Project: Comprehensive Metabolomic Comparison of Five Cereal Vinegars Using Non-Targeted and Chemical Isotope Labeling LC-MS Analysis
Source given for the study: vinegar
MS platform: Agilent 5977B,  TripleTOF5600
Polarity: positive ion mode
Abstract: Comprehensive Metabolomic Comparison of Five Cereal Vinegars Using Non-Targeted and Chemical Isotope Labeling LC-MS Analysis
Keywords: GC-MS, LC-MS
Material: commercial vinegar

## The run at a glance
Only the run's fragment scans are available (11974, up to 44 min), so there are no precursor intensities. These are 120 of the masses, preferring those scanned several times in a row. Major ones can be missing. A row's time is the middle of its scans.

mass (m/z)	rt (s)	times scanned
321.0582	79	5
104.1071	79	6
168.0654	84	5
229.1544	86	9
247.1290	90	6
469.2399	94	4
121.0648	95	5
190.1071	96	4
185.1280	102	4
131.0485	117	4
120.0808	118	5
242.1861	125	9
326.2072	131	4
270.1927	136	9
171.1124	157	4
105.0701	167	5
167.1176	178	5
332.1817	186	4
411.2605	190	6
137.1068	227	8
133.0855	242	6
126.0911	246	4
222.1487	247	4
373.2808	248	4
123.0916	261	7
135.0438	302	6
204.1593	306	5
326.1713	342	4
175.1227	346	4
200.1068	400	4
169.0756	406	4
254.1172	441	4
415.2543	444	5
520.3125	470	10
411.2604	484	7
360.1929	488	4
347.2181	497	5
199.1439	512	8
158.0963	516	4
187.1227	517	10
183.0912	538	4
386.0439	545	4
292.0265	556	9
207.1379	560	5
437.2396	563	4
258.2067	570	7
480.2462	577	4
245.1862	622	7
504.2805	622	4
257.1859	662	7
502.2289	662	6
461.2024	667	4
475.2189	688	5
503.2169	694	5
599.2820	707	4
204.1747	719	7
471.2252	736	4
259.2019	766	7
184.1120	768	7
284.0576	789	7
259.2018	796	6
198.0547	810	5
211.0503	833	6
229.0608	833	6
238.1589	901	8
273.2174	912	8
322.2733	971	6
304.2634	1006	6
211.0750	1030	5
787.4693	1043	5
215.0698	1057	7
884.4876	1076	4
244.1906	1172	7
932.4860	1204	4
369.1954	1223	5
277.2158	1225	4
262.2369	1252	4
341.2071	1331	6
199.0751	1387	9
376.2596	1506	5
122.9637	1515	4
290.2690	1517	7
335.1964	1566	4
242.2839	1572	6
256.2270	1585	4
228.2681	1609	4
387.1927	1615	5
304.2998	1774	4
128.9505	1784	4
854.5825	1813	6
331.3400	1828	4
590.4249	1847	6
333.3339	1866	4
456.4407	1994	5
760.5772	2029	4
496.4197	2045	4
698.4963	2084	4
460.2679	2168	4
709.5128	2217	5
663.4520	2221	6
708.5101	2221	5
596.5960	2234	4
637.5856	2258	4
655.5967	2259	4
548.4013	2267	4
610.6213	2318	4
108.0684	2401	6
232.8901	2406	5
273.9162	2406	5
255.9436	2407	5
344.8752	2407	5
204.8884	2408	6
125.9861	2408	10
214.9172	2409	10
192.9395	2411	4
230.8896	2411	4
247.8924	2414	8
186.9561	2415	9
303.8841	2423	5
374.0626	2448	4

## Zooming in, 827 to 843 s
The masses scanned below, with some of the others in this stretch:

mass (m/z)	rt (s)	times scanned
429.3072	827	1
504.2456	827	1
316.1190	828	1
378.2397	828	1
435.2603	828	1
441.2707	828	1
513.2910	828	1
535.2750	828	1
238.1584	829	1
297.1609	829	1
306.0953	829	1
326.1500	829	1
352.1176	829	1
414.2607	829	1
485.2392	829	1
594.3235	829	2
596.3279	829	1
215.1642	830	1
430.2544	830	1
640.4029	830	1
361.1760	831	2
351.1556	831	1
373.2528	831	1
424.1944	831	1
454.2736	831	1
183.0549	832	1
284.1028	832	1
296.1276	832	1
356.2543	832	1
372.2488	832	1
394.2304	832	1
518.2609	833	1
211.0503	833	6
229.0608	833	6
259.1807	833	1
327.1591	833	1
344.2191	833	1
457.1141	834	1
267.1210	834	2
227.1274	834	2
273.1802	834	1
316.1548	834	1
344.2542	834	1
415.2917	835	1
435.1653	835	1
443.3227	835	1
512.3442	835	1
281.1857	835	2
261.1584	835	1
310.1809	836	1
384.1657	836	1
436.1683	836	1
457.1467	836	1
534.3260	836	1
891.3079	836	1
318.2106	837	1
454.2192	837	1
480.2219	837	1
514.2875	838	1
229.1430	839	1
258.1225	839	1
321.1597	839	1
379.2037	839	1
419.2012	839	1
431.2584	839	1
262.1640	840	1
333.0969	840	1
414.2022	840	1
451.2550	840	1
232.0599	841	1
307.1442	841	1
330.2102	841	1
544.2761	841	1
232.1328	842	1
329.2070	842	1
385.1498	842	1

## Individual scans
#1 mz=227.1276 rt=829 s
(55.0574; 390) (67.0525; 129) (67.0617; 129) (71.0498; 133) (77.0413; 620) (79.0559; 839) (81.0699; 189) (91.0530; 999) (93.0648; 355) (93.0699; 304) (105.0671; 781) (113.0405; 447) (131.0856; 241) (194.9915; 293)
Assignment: Ion formula probably C12H19O4+. Some main peaks are unassigned, so the spectrum may be mixed.

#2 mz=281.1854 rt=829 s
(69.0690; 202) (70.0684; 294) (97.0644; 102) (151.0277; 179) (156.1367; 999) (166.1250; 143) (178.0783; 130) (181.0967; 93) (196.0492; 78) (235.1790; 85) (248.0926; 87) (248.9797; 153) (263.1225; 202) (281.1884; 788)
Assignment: Ion C15H25N2O3+, likely [M+H]+ of C15H24N2O3; structure open. Some main peaks are unassigned, so the spectrum may be mixed.

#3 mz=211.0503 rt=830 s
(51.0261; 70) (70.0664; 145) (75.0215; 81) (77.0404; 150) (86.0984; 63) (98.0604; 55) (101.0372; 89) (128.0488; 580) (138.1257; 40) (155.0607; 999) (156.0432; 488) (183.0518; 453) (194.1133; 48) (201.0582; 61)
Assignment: The ion is C12H7N2O2+. Another ion of the same compound would help confirm this. Estimated probability 0.98.
Peaks:
  m/z 155.0607 C10H7N2+
  m/z 128.0488 C9H6N+

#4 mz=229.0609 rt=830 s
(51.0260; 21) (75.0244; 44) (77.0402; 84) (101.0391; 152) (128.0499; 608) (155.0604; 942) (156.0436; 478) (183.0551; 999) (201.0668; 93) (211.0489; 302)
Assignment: The ion is C12H9N2O3+. Estimated probability 1.00.
Peaks:
  m/z 201.0668 C11H9N2O2+
  m/z 183.0551 C11H7N2O+
  m/z 156.0436 C10H6NO+
  m/z 155.0604 C10H7N2+
  m/z 128.0499 C9H6N+
  m/z 101.0391 C8H5+

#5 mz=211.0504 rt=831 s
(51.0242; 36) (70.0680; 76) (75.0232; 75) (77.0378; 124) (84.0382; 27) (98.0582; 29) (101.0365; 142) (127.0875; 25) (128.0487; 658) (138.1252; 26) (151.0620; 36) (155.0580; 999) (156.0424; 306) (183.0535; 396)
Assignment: The ion is C12H7N2O2+. Another ion of the same compound would help confirm this. Some main peaks are unassigned, so the spectrum may be mixed.

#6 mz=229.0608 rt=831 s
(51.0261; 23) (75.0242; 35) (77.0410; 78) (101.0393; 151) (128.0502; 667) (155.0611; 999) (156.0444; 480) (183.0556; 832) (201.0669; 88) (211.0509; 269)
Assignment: The ion is C12H9N2O3+. Estimated probability 1.00.
Peaks:
  m/z 211.0509 C12H7N2O2+
  m/z 201.0669 C11H9N2O2+
  m/z 183.0556 C11H7N2O+
  m/z 156.0444 C10H6NO+
  m/z 155.0611 C10H7N2+
  m/z 128.0502 C9H6N+
  m/z 101.0393 C8H5+

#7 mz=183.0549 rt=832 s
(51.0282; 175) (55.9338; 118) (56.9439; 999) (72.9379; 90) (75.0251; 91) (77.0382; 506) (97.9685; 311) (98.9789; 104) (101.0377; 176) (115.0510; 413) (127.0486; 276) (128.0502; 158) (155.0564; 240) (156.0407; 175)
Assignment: The ion is C11H7N2O+. May be an in-source fragment. Some main peaks are unassigned, so the spectrum may be mixed.

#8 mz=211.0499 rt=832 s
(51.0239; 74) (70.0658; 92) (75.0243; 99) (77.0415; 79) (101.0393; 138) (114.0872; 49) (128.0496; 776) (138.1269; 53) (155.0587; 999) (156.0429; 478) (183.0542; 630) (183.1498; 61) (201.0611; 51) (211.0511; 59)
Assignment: The ion is C12H7N2O2+. Another ion of the same compound would help confirm this.

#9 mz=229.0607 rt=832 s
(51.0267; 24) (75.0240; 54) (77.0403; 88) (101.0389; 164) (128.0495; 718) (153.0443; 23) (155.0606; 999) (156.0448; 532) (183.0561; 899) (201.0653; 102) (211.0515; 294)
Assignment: The ion is C12H9N2O3+. Estimated probability 1.00.
Peaks:
  m/z 211.0515 C12H7N2O2+
  m/z 201.0653 C11H9N2O2+
  m/z 183.0561 C11H7N2O+
  m/z 156.0448 C10H6NO+
  m/z 155.0606 C10H7N2+
  m/z 128.0495 C9H6N+
  m/z 101.0389 C8H5+

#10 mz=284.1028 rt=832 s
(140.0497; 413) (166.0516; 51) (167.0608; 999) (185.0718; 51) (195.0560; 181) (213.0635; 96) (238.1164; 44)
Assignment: Ion C15H14N3O3+, likely [M+H]+ of C15H13N3O3; structure open. Estimated probability 0.98.
Peaks:
  m/z 195.0560 C12H7N2O+
  m/z 185.0718 C11H9N2O+
  m/z 167.0608 C11H7N2+
  m/z 140.0497 C10H6N+
Candidates for C15H13N3O3 [M+H]+, with the chance of each:
  2-(9H-pyrido[3,4-b]indole-3-carbonylamino)propanoic acid, CC(NC(=O)c1cc2c(cn1)[nH]c1ccccc12)C(=O)O: 48%
  something else: 52%

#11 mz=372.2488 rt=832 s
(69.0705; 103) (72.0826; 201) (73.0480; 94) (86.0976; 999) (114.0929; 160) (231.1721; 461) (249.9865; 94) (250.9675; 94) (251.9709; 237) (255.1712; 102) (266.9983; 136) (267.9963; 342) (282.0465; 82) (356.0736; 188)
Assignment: Ion C18H34N3O5+, likely [M+H]+ of C18H33N3O5; structure open. Estimated probability 0.93.
Peaks:
  m/z 255.1712 C13H23N2O3+
  m/z 231.1721 C11H23N2O3+
  m/z 86.0976 C5H12N+
  m/z 69.0705 C5H9+

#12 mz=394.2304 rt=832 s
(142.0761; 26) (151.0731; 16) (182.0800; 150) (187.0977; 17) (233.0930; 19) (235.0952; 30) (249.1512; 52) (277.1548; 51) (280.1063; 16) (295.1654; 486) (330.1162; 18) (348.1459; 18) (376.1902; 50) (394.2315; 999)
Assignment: Ion C18H33N3NaO5+, likely [M+Na]+ of C18H33N3O5; structure open. Another ion of the same compound would help confirm this. Estimated probability 0.90.
Peaks:
  m/z 394.2315 C18H33N3NaO5+ precursor
  m/z 277.1548 C15H21N2O3+
  m/z 235.0952 C11H16NaO4+
  m/z 182.0800 C7H13NNaO3+

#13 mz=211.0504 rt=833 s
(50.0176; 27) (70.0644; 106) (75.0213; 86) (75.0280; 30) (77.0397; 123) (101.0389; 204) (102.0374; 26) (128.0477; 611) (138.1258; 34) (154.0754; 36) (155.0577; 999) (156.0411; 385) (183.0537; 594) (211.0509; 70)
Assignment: The ion is C12H7N2O2+. Another ion of the same compound would help confirm this. Some main peaks are unassigned, so the spectrum may be mixed.

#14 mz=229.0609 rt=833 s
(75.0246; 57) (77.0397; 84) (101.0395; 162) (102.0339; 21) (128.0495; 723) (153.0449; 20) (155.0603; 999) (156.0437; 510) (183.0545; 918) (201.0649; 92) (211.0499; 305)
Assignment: The ion is C12H9N2O3+. Estimated probability 1.00.
Peaks:
  m/z 211.0499 C12H7N2O2+
  m/z 201.0649 C11H9N2O2+
  m/z 183.0545 C11H7N2O+
  m/z 156.0437 C10H6NO+
  m/z 155.0603 C10H7N2+
  m/z 128.0495 C9H6N+
  m/z 101.0395 C8H5+
  m/z 77.0397 C6H5+

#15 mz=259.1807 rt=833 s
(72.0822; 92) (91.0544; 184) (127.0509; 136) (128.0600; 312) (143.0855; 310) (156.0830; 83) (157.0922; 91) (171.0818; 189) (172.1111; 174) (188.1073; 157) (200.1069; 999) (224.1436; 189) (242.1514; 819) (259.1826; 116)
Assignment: Ion C16H23N2O+, likely [M+H]+ of C16H22N2O; structure open. Estimated probability 0.90.
Peaks:
  m/z 259.1826 C16H23N2O+ precursor
  m/z 224.1436 C16H18N+
  m/z 200.1069 C13H14NO+
  m/z 188.1073 C12H14NO+
  m/z 172.1111 C12H14N+
  m/z 171.0818 C12H11O+
  m/z 143.0855 C11H11+
  m/z 91.0544 C7H7+

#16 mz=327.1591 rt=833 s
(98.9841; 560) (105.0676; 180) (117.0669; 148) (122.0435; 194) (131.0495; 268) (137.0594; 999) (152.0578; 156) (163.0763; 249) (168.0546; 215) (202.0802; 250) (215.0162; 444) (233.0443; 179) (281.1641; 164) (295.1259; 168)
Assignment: The ion is C20H23O4+. Some main peaks are unassigned, so the spectrum may be mixed.

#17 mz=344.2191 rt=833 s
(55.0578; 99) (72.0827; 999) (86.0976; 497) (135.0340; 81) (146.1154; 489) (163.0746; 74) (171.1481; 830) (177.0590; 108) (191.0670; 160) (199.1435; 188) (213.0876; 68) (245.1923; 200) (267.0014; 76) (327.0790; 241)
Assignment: By mass alone: 86.0976 C5H12N+. No confident formula. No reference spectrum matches.

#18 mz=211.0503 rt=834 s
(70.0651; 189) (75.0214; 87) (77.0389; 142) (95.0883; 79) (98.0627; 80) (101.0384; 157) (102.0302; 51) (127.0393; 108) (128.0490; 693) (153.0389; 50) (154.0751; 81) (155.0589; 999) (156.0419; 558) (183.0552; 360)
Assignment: The ion is C12H7N2O2+. Another ion of the same compound would help confirm this.

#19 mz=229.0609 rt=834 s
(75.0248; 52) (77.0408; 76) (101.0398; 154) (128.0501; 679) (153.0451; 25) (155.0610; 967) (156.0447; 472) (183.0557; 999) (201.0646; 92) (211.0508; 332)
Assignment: The ion is C12H9N2O3+. Estimated probability 1.00.
Peaks:
  m/z 211.0508 C12H7N2O2+
  m/z 183.0557 C11H7N2O+
  m/z 156.0447 C10H6NO+
  m/z 155.0610 C10H7N2+
  m/z 128.0501 C9H6N+
  m/z 101.0398 C8H5+

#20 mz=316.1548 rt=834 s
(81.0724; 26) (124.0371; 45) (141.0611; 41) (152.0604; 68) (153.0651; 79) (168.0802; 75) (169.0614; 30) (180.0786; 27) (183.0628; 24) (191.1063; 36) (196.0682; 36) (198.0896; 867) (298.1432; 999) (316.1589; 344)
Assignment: Ion C18H22NO4+, likely [M+H]+ of C18H21NO4; structure open. Estimated probability 0.76.
Peaks:
  m/z 298.1432 C18H20NO3+
  m/z 198.0896 C10H14O4+•
  m/z 168.0802 C12H10N+

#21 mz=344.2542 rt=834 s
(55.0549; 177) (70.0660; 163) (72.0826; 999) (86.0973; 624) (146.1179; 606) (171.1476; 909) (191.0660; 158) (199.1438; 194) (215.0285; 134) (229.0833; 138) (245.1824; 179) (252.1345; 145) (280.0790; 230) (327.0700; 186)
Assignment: Ion C17H34N3O4+, likely [M+H]+ of C17H33N3O4; structure open.

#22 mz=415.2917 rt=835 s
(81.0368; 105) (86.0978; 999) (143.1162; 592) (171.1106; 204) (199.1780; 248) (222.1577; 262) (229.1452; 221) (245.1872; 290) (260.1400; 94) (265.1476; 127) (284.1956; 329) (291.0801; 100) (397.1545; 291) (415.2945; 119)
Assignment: No confident formula. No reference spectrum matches.

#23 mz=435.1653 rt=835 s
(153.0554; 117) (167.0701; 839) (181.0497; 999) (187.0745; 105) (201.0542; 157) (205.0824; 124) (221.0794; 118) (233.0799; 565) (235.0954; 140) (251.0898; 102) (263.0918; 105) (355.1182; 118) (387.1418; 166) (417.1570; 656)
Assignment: Ion C22H27O9+, likely [M+H]+ of C22H26O9; structure open. Estimated probability 0.98.
Peaks:
  m/z 417.1570 C22H25O8+
  m/z 387.1418 C21H23O7+
  m/z 355.1182 C20H19O6+
  m/z 263.0918 C14H15O5+
  m/z 235.0954 C13H15O4+
  m/z 233.0799 C13H13O4+
  m/z 201.0542 C12H9O3+
  m/z 187.0745 C12H11O2+
  m/z 181.0497 C9H9O4+
  m/z 167.0701 C9H11O3+
  m/z 153.0554 C8H9O3+
Candidates for C22H26O9 [M+H]+, with the chance of each:
  Ciwujiatone, COc1cc(C(=O)C2COC(c3cc(OC)c(O)c(OC)c3)C2CO)cc(OC)c1O: 45%
  COc1cc(C2OCC3C2COC3(O)c2cc(OC)c(O)c(OC)c2)cc(OC)c1O (in silico): 3%
  something else: 52%

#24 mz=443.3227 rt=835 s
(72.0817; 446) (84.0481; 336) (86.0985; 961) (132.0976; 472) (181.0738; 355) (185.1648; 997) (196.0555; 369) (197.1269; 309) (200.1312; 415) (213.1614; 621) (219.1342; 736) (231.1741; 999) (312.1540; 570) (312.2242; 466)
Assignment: Ion formula probably C22H43N4O5+. Estimated probability 0.59.
Peaks:
  m/z 231.1741 C16H23O+
  m/z 219.1342 C9H19N2O4+
  m/z 213.1614 C11H21N2O2+
  m/z 200.1312 C13H16N2+•
  m/z 185.1648 C10H21N2O+
  m/z 181.0738 C9H11NO3+•
  m/z 72.0817 C4H10N+
Candidates for C22H42N4O5 [M+H]+, with the chance of each:
  CC(C)CC(NC(=O)C(NC(=O)C(CC(C)C)NC(=O)C(N)C(C)C)C(C)C)C(=O)O: 10%
  something else: 90%

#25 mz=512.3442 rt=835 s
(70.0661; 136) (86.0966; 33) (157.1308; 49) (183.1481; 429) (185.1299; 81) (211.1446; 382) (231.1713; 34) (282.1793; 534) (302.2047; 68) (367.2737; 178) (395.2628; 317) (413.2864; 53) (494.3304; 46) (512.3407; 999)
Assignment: By mass alone: 86.0966 C5H12N+, 70.0661 C4H8N+. No confident formula. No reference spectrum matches.

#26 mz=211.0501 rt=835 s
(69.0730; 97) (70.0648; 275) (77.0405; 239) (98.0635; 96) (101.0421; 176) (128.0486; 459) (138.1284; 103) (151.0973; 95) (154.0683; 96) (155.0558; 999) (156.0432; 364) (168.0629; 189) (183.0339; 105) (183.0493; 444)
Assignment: The ion is C12H7N2O2+. Another ion of the same compound would help confirm this. Some main peaks are unassigned, so the spectrum may be mixed.

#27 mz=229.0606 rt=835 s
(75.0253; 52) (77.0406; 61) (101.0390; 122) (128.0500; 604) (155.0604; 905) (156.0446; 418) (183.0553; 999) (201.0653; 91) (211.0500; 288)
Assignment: The ion is C12H9N2O3+. Estimated probability 1.00.
Peaks:
  m/z 211.0500 C12H7N2O2+
  m/z 201.0653 C11H9N2O2+
  m/z 183.0553 C11H7N2O+
  m/z 156.0446 C10H6NO+
  m/z 155.0604 C10H7N2+
  m/z 128.0500 C9H6N+
  m/z 101.0390 C8H5+

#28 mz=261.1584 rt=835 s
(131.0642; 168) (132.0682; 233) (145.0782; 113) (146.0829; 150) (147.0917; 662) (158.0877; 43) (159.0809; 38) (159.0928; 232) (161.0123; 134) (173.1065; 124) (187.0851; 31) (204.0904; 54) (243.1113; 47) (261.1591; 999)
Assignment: The ion is C15H21N2O2+. Estimated probability 0.99.
Peaks:
  m/z 261.1591 C15H21N2O2+ precursor
  m/z 173.1065 C11H13N2+
  m/z 159.0928 C10H11N2+
  m/z 159.0809 C11H11O+
  m/z 147.0917 C9H11N2+
  m/z 146.0829 C9H10N2+•
  m/z 132.0682 C8H8N2+•

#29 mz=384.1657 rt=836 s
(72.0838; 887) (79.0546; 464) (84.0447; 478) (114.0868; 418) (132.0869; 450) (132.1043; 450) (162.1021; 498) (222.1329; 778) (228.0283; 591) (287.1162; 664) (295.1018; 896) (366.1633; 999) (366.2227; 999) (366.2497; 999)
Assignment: By mass alone: 84.0447 C4H6NO+, 79.0546 C6H7+. No confident formula. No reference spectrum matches.

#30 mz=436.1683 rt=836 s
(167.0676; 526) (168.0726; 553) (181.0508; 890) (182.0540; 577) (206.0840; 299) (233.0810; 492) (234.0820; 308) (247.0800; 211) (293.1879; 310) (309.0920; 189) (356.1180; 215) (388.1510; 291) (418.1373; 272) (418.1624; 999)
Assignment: Ion formula probably C22H27O9+. What was isolated is the M+1 isotope of that ion.

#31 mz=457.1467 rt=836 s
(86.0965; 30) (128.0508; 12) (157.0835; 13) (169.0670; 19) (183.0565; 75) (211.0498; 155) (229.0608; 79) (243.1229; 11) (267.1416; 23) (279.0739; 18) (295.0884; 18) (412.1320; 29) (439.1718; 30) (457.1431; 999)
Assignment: Appears at about the same time as scan 23, and together they fit one molecule, C22H26O9, as [M+H]+ there and [M+Na]+ here. Without that clue: By mass alone: 128.0508 C9H6N+, 86.0965 C5H12N+. No confident formula. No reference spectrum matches.

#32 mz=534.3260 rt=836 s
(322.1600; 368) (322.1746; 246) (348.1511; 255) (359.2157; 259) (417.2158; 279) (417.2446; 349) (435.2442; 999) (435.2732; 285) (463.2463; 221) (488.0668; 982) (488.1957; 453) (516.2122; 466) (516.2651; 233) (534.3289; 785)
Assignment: Ion C25H45N5NaO6+, likely [M+Na]+ of C25H45N5O6; structure open. Another ion of the same compound would help confirm this. Estimated probability 0.93.
Peaks:
  m/z 534.3289 C25H45N5NaO6+ precursor
  m/z 435.2442 C21H36N2NaO6+
  m/z 348.1511 C15H23N3NaO5+
  m/z 322.1600 C13H23N4NaO4+•

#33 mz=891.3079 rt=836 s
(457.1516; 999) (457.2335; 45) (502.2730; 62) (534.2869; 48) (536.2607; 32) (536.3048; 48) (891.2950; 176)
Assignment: Elutes with scan 23, and the two masses fit one molecule, C22H26O9, as [M+H]+ there and [2M+Na]+ here. The ion is then C44H52NaO18+.
Peaks:
  m/z 457.2335 C28H34NaO4+

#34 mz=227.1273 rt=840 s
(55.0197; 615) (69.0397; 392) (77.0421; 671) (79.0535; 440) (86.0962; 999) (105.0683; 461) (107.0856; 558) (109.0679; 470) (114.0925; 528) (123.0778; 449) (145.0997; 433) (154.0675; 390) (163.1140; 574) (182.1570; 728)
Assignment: By mass alone: 107.0856 C8H11+, 86.0962 C5H12N+. No confident formula. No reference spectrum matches.

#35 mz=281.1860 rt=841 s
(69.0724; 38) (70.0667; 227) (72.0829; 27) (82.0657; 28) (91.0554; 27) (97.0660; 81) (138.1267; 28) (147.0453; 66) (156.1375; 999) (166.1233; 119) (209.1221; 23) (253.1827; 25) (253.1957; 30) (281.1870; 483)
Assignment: Ion C15H25N2O3+, likely [M+H]+ of C15H24N2O3; structure open. Estimated probability 0.74.
Peaks:
  m/z 281.1870 C15H25N2O3+ precursor
  m/z 166.1233 C10H16NO+
  m/z 156.1375 C9H18NO+
  m/z 147.0453 C9H7O2+
  m/z 97.0660 C6H9O+

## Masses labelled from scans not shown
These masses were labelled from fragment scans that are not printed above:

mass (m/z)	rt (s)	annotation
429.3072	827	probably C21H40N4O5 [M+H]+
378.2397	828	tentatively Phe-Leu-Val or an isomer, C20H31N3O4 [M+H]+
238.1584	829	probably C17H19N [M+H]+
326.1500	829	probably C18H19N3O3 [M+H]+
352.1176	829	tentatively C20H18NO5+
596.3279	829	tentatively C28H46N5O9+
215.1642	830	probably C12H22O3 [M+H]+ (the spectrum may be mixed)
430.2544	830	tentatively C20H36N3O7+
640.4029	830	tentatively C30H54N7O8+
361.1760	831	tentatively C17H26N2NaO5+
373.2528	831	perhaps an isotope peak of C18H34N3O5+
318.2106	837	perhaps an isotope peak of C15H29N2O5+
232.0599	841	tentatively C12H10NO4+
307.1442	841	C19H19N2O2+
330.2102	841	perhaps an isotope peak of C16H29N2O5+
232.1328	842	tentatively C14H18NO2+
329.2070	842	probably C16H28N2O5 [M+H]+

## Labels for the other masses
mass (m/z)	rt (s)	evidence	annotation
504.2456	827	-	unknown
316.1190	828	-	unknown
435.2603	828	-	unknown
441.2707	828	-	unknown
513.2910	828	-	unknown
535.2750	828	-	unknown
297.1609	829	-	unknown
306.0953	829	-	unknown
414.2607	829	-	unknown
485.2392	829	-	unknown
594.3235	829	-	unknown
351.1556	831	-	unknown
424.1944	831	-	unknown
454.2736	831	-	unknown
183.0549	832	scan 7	probably C11H7N2O+ (the spectrum may be mixed)
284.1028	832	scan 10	probably C15H13N3O3 [M+H]+
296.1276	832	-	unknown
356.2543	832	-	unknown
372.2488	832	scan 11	probably C18H33N3O5 [M+H]+
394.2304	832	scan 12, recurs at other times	probably C18H33N3O5 [M+Na]+ (perhaps background, or a peak's tail)
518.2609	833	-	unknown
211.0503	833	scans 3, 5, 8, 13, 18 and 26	probably C12H7N2O2+
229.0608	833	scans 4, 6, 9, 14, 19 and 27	C12H9N2O3+
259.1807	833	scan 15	probably C16H22N2O [M+H]+
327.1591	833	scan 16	probably C20H23O4+ (the spectrum may be mixed)
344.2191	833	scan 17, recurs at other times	unknown (perhaps background, or a peak's tail)
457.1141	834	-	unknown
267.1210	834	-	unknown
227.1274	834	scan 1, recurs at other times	tentatively C12H19O4+ (the spectrum may be mixed) (perhaps background, or a peak's tail)
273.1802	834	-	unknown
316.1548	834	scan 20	probably C18H21NO4 [M+H]+
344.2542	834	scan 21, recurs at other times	probably C17H33N3O4 [M+H]+ (perhaps background, or a peak's tail)
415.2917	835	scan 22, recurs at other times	unknown (perhaps background, or a peak's tail)
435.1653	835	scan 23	probably C22H26O9 [M+H]+
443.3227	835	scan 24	tentatively C22H43N4O5+
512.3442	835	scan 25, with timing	probably [M+H]+ of the molecule that gives 534.3260 (C25H45N5O6)
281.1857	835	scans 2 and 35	probably C15H24N2O3 [M+H]+ (the spectrum may be mixed)
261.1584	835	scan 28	C15H21N2O2+
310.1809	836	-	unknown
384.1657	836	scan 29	unknown
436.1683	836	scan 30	perhaps an isotope peak of C22H27O9+
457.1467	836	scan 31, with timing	probably [M+Na]+ of the molecule that gives 435.1653 (C22H26O9)
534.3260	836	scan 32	probably C25H45N5O6 [M+Na]+
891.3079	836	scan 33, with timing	probably [2M+Na]+ of the molecule that gives 435.1653 (C22H26O9)
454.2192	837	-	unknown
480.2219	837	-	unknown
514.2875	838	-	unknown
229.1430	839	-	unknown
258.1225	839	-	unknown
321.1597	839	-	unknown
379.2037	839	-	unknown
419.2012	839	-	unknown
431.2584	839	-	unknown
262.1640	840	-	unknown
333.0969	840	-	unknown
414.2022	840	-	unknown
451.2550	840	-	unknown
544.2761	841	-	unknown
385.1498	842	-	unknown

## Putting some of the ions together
- At 835 s, 3 masses probably come from one molecule, C22H26O9: 435.1653 [M+H]+, 457.1467 [M+Na]+ and 891.3079 [2M+Na]+.
- At 836 s, 2 masses probably come from one molecule, C25H45N5O6: 534.3260 [M+Na]+ and 512.3442 [M+H]+.